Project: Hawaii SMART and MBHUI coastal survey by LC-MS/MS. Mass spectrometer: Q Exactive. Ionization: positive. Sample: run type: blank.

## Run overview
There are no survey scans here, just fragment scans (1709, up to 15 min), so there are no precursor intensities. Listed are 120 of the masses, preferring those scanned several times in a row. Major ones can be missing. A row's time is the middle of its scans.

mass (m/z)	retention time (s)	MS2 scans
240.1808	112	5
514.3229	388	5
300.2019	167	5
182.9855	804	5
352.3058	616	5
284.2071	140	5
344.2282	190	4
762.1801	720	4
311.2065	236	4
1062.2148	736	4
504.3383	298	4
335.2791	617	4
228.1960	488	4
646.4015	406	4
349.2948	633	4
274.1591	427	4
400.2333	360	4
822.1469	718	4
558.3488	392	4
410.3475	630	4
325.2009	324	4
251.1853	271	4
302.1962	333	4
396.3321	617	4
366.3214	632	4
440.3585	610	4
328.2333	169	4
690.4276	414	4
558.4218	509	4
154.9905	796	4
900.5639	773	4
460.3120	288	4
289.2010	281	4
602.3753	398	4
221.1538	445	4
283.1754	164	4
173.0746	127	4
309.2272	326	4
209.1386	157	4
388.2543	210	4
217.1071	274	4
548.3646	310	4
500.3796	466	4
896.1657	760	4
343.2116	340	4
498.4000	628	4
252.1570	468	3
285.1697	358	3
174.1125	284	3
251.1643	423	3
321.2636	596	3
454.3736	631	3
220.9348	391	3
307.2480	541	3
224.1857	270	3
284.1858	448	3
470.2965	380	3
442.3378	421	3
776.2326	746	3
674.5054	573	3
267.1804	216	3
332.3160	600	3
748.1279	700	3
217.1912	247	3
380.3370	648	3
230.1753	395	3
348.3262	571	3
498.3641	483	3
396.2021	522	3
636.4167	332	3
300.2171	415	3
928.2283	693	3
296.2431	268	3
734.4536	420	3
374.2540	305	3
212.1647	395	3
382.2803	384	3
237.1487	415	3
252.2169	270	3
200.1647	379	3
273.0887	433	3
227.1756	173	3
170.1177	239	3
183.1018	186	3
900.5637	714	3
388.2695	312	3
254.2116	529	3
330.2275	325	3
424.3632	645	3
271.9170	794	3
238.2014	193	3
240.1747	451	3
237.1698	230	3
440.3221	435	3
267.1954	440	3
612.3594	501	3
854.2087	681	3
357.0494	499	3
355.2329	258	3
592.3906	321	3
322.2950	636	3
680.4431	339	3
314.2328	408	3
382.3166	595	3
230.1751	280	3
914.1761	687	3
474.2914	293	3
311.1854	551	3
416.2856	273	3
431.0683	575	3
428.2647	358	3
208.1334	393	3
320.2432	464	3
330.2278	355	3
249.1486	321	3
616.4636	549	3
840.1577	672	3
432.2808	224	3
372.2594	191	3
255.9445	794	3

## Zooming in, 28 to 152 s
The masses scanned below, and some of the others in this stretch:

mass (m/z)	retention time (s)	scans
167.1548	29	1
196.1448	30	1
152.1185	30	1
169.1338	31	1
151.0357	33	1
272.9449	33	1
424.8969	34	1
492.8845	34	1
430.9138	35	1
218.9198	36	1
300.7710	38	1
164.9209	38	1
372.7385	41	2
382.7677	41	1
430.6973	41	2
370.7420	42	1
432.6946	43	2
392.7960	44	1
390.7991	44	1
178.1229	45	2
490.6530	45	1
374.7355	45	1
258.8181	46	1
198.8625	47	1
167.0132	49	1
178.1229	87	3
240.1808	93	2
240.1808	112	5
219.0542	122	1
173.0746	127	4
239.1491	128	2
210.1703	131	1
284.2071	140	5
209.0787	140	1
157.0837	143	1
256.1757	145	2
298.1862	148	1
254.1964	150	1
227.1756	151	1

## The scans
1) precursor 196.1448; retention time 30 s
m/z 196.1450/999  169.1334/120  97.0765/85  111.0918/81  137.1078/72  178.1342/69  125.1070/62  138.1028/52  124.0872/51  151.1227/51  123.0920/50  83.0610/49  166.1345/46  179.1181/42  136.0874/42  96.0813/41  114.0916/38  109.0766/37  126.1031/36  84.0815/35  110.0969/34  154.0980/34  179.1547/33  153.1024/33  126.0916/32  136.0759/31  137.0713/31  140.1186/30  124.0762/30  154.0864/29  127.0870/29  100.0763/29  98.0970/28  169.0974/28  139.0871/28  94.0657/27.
Tentative composition C10H18N3O+. Confidence 0.67.
Peak assignments:
83.0610 = C4H7N2+ loss of C6H11NO
84.0815 = C5H10N+ loss of C5H8N2O
94.0657 = C6H8N+ loss of C4H10N2O
96.0813 = C6H10N+ loss of C4H8N2O
97.0765 = C5H9N2+ loss of C5H9NO
98.0970 = C6H12N+ loss of C4H6N2O
100.0763 = C5H10NO+ loss of C5H8N2
109.0766 = C6H9N2+ loss of C4H9NO
110.0969 = C7H12N+ loss of C3H6N2O
111.0918 = C6H11N2+ loss of C4H7NO
114.0916 = C6H12NO+ loss of C4H6N2
123.0920 = C7H11N2+ loss of C3H7NO
124.0762 = C7H10NO+ loss of C3H8N2
124.0872 = C6H10N3+ loss of C4H8O
125.1070 = C7H13N2+ loss of C3H5NO
126.0916 = C7H12NO+ loss of C3H6N2
126.1031 = C6H12N3+ loss of C4H6O
127.0870 = C6H11N2O+ loss of C4H7N
136.0759 = C8H10NO+ loss of C2H8N2
136.0874 = C7H10N3+ loss of C3H8O
137.0713 = C7H9N2O+ loss of C3H9N
137.1078 = C8H13N2+ loss of C2H5NO
138.1028 = C7H12N3+ loss of C3H6O
139.0871 = C7H11N2O+ loss of C3H7N
140.1186 = C7H14N3+ loss of C3H4O
151.1227 = C9H15N2+ loss of CH3NO
153.1024 = C8H13N2O+ loss of C2H5N
154.0980 = C7H12N3O+ loss of C3H6
166.1345 = C9H16N3+ loss of CH2O
169.1334 = C9H17N2O+ loss of HCN
178.1342 = C10H16N3+ loss of H2O
179.1181 = C10H15N2O+ loss of NH3
196.1450 = precursor

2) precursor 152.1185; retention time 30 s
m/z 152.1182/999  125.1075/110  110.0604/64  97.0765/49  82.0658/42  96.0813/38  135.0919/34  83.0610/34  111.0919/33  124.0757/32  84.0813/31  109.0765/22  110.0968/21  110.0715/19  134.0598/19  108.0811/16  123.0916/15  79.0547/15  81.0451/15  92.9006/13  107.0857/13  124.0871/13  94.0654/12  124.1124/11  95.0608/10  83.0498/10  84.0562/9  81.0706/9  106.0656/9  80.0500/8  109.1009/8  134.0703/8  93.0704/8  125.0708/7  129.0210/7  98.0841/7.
Composition C8H14N3+; not identified further. Confidence 0.99.
Peak assignments:
79.0547 = C6H7+ loss of C2H7N3
80.0500 = C5H6N+ loss of C3H8N2
81.0451 = C4H5N2+ loss of C4H9N
81.0706 = C6H9+ loss of C2H5N3
82.0658 = C5H8N+ loss of C3H6N2
83.0610 = C4H7N2+ loss of C4H7N
84.0562 = C3H6N3+ loss of C5H8
84.0813 = C5H10N+ loss of C3H4N2
93.0704 = C7H9+ loss of CH5N3
94.0654 = C6H8N+ loss of C2H6N2
95.0608 = C5H7N2+ loss of C3H7N
96.0813 = C6H10N+ loss of C2H4N2
97.0765 = C5H9N2+ loss of C3H5N
106.0656 = C7H8N+ loss of CH6N2
108.0811 = C7H10N+ loss of CH4N2
109.0765 = C6H9N2+ loss of C2H5N
110.0715 = C5H8N3+ loss of C3H6
110.0968 = C7H12N+ loss of CH2N2
111.0919 = C6H11N2+ loss of C2H3N
123.0916 = C7H11N2+ loss of CH3N
124.0871 = C6H10N3+ loss of C2H4
125.1075 = C7H13N2+ loss of HCN
135.0919 = C8H11N2+ loss of NH3
152.1182 = precursor

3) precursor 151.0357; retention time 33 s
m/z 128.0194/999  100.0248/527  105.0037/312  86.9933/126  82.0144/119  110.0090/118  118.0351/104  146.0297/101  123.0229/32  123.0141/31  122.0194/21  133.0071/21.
Reads as magnesium adduct ion (MgC5H7N2O2+). Confidence 0.79.

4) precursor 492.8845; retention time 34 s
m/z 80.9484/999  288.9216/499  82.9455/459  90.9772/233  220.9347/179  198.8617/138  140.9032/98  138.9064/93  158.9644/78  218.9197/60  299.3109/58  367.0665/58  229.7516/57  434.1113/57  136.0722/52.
Reads as inorganic or metal-containing ion. Confidence 0.65.

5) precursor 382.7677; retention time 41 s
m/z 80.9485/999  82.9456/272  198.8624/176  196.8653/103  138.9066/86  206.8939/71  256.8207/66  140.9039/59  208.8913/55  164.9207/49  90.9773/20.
Reads as inorganic or metal-containing ion. Confidence 0.80.

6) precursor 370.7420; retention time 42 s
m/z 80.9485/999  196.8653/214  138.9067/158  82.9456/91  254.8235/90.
Reads as inorganic or metal-containing ion. Confidence 0.80.

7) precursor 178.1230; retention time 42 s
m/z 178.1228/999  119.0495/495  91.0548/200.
Composition C11H16NO+; not identified further. Confidence 1.00.
Candidates for C11H16NO [M]+, with the chance of each:
trimethyl(phenacyl)azanium, C[N+](C)(C)CC(=O)c1ccccc1: 28%
(2-formylphenyl)methyl-trimethylazanium, C[N+](C)(C)Cc1ccccc1C=O: 18%
[(E)-2-(4-hydroxyphenyl)ethenyl]-trimethylazanium, C[N+](C)(C)C=Cc1ccc(O)cc1: 13%
trimethyl-(4-methylbenzoyl)azanium, Cc1ccc(C(=O)[N+](C)(C)C)cc1: 5%
none of these: 36%
Peak assignments:
91.0548 = C7H7+ loss of C4H9NO
119.0495 = C8H7O+ loss of C3H9N
178.1228 = precursor

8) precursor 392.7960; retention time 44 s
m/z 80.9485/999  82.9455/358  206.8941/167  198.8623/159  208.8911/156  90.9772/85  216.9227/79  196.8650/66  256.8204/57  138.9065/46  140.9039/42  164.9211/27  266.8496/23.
Reads as inorganic or metal-containing ion. Confidence 0.80.

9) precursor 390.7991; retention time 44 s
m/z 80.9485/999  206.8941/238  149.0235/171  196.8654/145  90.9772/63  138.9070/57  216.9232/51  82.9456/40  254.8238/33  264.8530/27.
Reads as inorganic or metal-containing ion. Confidence 0.80.

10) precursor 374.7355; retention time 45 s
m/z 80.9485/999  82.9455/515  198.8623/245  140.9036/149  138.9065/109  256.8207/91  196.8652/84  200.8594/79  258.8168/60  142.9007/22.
Reads as inorganic or metal-containing ion. Confidence 0.80.

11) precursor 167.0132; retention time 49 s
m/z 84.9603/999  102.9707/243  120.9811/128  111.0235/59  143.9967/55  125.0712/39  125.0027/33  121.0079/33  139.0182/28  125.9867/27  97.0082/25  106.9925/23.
Reads as inorganic or metal-containing ion. Confidence 0.80.

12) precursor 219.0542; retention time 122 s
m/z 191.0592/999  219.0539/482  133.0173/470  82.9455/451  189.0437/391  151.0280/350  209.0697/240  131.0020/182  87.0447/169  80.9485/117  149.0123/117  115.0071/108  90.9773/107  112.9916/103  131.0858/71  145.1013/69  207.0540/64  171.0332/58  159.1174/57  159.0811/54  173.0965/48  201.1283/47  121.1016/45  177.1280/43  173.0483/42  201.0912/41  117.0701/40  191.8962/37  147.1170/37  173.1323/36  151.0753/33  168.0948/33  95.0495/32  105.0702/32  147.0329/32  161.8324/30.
Reads as calcium adduct ion (CaC7H15O5+). Confidence 0.54.

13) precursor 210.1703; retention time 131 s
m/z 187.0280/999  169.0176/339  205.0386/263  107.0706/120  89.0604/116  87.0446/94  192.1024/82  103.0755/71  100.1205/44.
Tentative composition C9H24NO4+. Another ion of the same compound would help confirm this. Some main peaks are unassigned, so the spectrum may be mixed.

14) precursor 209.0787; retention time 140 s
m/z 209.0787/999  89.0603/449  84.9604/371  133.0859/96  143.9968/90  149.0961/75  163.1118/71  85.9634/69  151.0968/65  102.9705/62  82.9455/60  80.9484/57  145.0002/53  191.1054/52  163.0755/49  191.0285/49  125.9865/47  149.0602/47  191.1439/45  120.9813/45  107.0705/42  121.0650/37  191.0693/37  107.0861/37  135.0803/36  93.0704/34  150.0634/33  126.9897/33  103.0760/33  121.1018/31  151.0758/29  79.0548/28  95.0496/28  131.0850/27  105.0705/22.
Tentative composition C9H14NaO4+. This spectrum alone may not be enough to confirm it.

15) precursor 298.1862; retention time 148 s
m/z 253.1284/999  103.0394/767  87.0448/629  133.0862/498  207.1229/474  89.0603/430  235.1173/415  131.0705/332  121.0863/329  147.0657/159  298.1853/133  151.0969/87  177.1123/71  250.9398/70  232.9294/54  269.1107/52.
Composition C12H28NO7+; not identified further. Confidence 1.00. Likely class: Carboxylic acids and derivatives.
Peak assignments:
87.0448 = C4H7O2+
89.0603 = C4H9O2+
103.0394 = C4H7O3+
121.0863 = C5H13O3+ loss of C7H15NO4
131.0705 = C6H11O3+
133.0862 = C6H13O3+ loss of C6H15NO4
147.0657 = C6H11O4+
151.0969 = C6H15O4+ loss of C6H13NO3
177.1123 = C8H17O4+ loss of C4H11NO3
207.1229 = C9H19O5+ loss of C3H9NO2
235.1173 = C10H19O6+
253.1284 = C10H21O7+ loss of C2H7N
298.1853 = precursor

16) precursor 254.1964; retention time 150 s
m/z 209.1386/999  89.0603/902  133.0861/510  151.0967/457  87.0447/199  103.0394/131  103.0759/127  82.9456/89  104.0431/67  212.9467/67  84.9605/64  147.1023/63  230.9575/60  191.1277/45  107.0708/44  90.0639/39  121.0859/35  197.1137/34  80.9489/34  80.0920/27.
Ion C11H28NO5+, likely [M+NH4]+ of C11H24O5; structure open. Confidence 0.73. Likely class: Organooxygen compounds.
Peak assignments:
87.0447 = C4H7O2+
89.0603 = C4H9O2+
103.0394 = C4H7O3+
103.0759 = C5H11O2+
107.0708 = C4H11O3+ loss of C7H17NO2
133.0861 = C6H13O3+
151.0967 = C6H15O4+ loss of C5H13NO
191.1277 = C9H19O4+
209.1386 = C9H21O5+ loss of C2H7N

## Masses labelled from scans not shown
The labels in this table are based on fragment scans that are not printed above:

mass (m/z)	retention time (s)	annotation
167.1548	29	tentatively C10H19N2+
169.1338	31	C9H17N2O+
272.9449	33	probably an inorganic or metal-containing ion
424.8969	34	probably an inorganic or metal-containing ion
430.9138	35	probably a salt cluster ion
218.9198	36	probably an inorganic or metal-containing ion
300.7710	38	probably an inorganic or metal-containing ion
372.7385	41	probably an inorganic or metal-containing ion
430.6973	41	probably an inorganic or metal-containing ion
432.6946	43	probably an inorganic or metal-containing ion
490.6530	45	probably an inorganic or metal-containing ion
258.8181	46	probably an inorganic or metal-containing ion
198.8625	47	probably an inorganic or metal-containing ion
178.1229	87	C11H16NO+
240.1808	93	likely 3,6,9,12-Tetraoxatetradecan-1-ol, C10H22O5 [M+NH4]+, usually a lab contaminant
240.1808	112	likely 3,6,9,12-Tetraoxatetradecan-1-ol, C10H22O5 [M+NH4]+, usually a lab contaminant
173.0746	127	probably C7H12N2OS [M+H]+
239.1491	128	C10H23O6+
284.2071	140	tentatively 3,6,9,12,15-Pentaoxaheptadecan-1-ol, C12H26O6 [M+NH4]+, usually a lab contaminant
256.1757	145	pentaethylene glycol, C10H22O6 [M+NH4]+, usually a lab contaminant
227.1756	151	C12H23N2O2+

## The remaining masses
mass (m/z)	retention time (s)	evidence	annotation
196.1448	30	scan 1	tentatively C10H18N3O+
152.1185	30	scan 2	C8H14N3+
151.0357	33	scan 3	probably a magnesium adduct ion
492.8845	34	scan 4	probably an inorganic or metal-containing ion
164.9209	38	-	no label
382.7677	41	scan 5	probably an inorganic or metal-containing ion
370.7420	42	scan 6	probably an inorganic or metal-containing ion
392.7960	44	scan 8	probably an inorganic or metal-containing ion
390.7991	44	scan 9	probably an inorganic or metal-containing ion
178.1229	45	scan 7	C11H16NO+
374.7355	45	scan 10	probably an inorganic or metal-containing ion
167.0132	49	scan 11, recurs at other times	probably an inorganic or metal-containing ion (perhaps background, or a peak's tail)
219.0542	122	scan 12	probably a calcium adduct ion
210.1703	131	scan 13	tentatively C9H24NO4+ (the spectrum may be mixed)
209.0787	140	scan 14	tentatively C9H14NaO4+
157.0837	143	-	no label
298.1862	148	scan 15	C12H28NO7+
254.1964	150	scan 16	probably C11H24O5 [M+NH4]+